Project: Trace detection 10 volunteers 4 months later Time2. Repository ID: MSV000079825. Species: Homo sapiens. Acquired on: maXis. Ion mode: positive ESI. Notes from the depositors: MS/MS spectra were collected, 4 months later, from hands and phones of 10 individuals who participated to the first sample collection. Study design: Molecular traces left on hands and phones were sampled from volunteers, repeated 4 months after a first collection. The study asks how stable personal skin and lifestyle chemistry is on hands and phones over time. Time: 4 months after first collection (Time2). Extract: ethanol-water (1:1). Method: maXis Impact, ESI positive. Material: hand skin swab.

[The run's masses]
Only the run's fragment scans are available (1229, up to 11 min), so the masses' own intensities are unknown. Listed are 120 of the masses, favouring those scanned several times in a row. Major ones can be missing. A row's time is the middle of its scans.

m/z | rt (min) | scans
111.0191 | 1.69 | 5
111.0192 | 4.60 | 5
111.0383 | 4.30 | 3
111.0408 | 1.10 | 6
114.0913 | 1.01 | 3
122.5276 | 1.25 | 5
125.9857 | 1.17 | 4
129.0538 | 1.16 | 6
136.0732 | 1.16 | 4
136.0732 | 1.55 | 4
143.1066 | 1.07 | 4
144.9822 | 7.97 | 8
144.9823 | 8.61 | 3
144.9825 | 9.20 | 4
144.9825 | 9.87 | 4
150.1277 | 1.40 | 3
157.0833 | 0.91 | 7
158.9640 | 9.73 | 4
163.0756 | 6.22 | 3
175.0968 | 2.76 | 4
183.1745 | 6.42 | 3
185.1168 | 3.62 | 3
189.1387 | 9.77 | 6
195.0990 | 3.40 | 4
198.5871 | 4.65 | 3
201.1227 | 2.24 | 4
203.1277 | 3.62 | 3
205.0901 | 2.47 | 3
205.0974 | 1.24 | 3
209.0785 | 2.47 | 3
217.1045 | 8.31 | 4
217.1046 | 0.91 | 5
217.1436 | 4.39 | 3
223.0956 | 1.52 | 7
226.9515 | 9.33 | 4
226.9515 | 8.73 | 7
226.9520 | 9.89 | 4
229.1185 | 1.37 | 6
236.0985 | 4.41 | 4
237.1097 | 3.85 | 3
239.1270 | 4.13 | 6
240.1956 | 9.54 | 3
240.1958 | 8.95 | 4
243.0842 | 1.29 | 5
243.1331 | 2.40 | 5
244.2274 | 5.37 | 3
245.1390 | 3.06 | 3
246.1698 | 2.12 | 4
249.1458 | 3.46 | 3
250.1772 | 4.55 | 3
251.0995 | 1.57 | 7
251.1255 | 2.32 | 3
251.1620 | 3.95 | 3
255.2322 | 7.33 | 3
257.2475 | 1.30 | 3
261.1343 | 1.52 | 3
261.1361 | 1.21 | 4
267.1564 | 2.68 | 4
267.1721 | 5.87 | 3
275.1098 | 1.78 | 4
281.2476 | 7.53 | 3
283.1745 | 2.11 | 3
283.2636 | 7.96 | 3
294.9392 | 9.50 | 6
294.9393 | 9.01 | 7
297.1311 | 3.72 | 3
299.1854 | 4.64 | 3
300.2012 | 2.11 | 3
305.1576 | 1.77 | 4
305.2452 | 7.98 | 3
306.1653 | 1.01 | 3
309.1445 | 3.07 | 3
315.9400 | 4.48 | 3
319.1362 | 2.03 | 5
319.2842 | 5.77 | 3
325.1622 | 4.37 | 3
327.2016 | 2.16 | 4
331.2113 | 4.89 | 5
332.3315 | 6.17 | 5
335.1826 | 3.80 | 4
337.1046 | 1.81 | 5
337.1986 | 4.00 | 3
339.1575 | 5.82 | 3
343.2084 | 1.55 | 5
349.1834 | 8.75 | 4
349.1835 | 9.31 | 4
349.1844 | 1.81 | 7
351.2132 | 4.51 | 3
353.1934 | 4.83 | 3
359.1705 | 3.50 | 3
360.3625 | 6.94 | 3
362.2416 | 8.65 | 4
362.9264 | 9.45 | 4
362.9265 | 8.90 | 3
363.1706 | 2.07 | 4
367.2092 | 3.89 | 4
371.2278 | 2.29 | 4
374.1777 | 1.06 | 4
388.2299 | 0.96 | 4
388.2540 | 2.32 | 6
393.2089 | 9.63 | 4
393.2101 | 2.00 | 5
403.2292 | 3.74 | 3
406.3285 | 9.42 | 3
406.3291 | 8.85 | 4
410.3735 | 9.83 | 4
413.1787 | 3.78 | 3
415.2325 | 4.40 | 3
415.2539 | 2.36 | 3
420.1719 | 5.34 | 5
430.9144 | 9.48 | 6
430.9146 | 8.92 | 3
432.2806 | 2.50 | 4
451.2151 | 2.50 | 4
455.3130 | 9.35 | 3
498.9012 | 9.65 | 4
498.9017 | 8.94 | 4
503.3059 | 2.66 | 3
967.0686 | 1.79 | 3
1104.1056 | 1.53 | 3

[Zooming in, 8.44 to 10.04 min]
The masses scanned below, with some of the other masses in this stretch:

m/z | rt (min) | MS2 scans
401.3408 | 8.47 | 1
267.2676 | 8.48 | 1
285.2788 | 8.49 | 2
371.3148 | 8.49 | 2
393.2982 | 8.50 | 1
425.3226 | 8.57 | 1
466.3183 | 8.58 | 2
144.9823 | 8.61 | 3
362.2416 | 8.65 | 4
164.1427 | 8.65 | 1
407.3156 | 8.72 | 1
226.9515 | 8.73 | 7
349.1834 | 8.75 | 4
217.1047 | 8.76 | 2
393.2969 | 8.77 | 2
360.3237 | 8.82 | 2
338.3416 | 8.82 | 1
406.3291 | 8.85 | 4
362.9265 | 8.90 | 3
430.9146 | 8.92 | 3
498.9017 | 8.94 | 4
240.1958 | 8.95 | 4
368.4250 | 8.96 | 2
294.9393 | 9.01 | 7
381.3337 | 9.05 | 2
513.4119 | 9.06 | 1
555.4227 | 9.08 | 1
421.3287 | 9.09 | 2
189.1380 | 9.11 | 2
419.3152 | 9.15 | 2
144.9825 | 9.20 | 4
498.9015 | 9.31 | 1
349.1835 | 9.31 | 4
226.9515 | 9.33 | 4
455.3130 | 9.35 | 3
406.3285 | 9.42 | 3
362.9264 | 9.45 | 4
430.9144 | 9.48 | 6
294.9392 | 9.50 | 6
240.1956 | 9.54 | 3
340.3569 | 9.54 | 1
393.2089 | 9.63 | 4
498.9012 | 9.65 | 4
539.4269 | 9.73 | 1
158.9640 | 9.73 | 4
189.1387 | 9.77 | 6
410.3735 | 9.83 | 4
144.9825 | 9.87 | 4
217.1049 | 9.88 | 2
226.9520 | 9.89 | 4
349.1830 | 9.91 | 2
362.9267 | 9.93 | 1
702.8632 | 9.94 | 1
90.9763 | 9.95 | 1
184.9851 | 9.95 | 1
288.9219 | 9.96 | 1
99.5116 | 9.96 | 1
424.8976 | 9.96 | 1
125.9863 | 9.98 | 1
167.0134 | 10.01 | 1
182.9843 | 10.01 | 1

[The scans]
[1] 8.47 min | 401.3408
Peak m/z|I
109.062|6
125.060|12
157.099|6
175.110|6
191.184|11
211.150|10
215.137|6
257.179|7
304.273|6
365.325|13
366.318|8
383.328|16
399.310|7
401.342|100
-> Best ion formula, uncertain: C27H45O2+.

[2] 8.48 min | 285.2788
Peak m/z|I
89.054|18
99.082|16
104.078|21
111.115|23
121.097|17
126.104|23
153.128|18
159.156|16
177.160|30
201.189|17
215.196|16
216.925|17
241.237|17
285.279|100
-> Best ion formula, uncertain: C18H37O2+. A better scan would help confirm this.

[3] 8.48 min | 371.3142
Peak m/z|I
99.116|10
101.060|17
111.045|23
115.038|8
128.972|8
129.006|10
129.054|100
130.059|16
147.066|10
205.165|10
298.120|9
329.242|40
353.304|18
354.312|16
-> Best ion formula, uncertain: C22H43O4+. Confidence 0.82.
Peak assignments: 99.116: C7H15+; 101.060: C5H9O2+; 111.045: C6H7O2+; 115.038: C5H7O3+; 129.054: C6H9O3+; 147.066: C6H11O4+; 353.304: C22H41O3+ (loss of H2O)

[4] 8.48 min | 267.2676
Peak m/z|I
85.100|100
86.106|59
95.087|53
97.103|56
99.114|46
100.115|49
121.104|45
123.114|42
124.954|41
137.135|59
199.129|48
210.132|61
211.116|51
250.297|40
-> The ion is C18H35O+. Some main peaks are unassigned, so the spectrum may be mixed.

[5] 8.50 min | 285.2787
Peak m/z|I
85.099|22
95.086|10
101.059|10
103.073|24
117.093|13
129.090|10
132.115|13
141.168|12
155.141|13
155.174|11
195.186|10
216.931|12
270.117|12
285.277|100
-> Best ion formula, uncertain: C18H37O2+. A better scan would help confirm this.

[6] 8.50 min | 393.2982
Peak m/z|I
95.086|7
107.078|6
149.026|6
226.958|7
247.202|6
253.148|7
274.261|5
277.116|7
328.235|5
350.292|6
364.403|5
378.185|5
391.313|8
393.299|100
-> Best ion formula, uncertain: C22H42NaO4+. A better scan would help confirm this.

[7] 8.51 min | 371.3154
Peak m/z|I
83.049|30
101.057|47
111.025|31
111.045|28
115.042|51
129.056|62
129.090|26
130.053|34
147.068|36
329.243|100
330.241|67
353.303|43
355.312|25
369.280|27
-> Best ion formula, uncertain: C22H43O4+. A better scan would help confirm this. Some main peaks are unassigned, so the spectrum may be mixed.

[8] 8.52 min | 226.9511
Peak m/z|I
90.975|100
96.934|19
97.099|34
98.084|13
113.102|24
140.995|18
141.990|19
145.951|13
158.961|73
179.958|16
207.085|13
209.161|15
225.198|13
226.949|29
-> Reads as salt cluster ion. A better scan would help confirm this. Confidence 0.93.

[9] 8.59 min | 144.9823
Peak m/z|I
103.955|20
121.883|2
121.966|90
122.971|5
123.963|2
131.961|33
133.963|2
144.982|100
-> Best ion formula, uncertain: C5H2N2NaS+. A better scan would help confirm this. Some main peaks are unassigned, so the spectrum may be mixed.

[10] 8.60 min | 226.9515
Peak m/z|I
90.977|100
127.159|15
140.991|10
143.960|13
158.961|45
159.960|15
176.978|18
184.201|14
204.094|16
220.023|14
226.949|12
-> Reads as salt cluster ion. A better scan would help confirm this. Confidence 0.91.

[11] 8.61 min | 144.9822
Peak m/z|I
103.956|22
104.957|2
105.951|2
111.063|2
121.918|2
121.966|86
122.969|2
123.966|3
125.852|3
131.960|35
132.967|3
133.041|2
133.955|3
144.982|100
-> Best ion formula, uncertain: C5H2N2NaS+. A better scan would help confirm this. Some main peaks are unassigned, so the spectrum may be mixed.

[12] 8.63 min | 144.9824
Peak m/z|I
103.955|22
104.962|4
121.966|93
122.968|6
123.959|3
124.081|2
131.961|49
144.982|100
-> Best ion formula, uncertain: C5H2N2NaS+. A better scan would help confirm this. Some main peaks are unassigned, so the spectrum may be mixed.

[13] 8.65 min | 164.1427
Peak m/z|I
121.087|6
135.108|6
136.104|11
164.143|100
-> Best ion formula, uncertain: C11H18N+. A better scan would help confirm this.

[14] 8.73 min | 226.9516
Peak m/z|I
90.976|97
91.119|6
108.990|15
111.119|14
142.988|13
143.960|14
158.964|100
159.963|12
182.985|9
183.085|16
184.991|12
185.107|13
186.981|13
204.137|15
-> Reads as salt cluster ion. Confidence 0.97.

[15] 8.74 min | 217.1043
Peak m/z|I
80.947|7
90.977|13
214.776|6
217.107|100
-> Reads as inorganic or metal-containing ion. A better scan would help confirm this. Confidence 0.68.

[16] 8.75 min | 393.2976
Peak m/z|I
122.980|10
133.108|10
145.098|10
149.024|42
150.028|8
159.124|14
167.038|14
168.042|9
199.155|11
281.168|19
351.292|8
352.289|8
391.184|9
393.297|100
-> Best ion formula, uncertain: C22H42NaO4+. A better scan would help confirm this.

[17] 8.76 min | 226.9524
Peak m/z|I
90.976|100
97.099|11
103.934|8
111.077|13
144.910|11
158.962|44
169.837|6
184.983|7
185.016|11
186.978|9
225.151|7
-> Reads as salt cluster ion. A better scan would help confirm this. Confidence 0.95.

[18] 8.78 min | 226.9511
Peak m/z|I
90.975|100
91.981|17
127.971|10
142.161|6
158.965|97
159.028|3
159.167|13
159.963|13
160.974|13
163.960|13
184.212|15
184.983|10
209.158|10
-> Reads as salt cluster ion. Confidence 0.80.

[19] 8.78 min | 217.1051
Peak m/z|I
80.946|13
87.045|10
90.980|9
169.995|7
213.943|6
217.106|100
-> Reads as inorganic or metal-containing ion. A better scan would help confirm this. Confidence 0.73.

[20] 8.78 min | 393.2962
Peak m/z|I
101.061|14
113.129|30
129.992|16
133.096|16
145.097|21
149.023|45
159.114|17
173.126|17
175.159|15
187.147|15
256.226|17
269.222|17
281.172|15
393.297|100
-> Best ion formula, uncertain: C22H42NaO4+. A better scan would help confirm this.

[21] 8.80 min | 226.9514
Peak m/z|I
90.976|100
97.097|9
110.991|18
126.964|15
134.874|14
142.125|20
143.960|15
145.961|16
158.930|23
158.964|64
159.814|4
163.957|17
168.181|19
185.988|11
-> Reads as salt cluster ion. A better scan would help confirm this. Confidence 0.94.

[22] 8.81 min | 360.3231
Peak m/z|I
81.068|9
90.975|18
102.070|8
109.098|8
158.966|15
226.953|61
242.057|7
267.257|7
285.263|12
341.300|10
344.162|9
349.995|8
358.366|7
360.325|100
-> Best ion formula, uncertain: C22H43NNaO+. This ion alone may not settle the call. Some main peaks are unassigned, so the spectrum may be mixed.

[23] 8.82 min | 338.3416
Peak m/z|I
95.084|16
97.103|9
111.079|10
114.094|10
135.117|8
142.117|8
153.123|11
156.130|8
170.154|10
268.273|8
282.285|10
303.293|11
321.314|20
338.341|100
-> Best ion formula, uncertain: C22H44NO+.

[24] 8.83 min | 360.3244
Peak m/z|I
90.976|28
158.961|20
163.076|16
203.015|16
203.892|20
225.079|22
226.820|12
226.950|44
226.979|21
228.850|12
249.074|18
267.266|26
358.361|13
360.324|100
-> Best ion formula, uncertain: C22H43NNaO+. This ion alone may not settle the call. Some main peaks are unassigned, so the spectrum may be mixed.

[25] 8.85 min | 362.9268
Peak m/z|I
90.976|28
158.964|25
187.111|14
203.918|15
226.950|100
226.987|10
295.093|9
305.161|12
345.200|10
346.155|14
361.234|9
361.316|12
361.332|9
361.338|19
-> Reads as salt cluster ion. A better scan would help confirm this. Confidence 0.78.

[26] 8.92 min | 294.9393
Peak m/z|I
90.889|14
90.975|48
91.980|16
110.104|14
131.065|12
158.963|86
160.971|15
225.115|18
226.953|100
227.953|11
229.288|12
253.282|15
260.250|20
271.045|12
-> Reads as salt cluster ion. Confidence 0.80.

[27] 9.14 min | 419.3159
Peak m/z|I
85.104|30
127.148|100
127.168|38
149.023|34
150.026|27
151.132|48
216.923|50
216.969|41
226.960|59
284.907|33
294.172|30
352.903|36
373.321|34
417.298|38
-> Best ion formula, uncertain: C26H43O4+. Some main peaks are unassigned, so the spectrum may be mixed.

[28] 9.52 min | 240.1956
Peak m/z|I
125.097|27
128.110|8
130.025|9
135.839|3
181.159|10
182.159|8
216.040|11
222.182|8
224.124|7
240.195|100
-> Best ion formula, uncertain: C14H26NO2+.

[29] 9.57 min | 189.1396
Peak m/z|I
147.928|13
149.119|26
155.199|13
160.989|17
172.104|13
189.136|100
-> Best ion formula, uncertain: C12H17N2+.

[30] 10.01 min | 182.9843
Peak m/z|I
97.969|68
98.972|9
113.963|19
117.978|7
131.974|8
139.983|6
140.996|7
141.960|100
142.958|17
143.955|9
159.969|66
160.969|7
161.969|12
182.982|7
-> Reads as inorganic or metal-containing ion. Confidence 0.80.

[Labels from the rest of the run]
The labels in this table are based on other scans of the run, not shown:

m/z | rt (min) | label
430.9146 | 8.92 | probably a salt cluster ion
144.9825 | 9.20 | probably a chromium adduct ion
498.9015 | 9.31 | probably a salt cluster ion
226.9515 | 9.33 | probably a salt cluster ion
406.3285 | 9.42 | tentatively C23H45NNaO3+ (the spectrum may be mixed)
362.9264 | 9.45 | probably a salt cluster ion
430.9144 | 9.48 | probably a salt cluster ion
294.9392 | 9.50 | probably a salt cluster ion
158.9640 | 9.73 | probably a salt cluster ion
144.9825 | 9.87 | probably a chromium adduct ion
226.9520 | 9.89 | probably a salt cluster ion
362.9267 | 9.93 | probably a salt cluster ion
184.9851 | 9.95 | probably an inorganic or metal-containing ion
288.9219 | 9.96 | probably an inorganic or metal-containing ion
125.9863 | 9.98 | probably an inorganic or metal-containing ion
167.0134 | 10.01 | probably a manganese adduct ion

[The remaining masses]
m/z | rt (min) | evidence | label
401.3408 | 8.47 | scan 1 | tentatively C27H45O2+
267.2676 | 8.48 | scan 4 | probably C18H35O+ (the spectrum may be mixed)
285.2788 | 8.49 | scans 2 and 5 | tentatively C18H37O2+
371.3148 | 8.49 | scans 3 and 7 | tentatively C22H43O4+
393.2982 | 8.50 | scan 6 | tentatively C22H42NaO4+
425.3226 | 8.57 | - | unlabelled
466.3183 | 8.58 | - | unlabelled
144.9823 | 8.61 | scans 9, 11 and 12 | tentatively C5H2N2NaS+ (the spectrum may be mixed)
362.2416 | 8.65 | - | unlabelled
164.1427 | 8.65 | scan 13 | tentatively C11H18N+
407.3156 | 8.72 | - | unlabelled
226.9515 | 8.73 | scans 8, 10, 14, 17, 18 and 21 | probably a salt cluster ion
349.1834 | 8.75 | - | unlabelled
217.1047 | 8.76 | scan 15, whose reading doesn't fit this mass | unlabelled
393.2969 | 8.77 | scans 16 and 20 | tentatively C22H42NaO4+
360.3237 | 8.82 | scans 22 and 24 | tentatively C22H43NNaO+ (the spectrum may be mixed)
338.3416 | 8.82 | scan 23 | tentatively C22H44NO+
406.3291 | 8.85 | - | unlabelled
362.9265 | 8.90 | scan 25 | probably a salt cluster ion
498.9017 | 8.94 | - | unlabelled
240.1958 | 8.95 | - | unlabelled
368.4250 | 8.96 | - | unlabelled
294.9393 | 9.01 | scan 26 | probably a salt cluster ion
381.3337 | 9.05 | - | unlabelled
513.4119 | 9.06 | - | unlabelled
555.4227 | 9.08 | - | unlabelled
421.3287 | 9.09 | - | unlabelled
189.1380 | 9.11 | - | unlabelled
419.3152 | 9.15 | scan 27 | tentatively C26H43O4+ (the spectrum may be mixed)
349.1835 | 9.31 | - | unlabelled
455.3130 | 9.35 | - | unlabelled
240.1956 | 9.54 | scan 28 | tentatively C14H26NO2+
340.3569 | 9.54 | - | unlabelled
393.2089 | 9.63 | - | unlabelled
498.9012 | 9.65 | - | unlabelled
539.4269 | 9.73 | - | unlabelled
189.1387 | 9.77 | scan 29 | tentatively C12H17N2+
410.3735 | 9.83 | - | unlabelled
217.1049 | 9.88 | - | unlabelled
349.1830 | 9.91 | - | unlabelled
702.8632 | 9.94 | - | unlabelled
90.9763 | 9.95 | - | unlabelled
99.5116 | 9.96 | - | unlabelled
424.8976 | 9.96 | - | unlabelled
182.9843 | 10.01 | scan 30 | probably an inorganic or metal-containing ion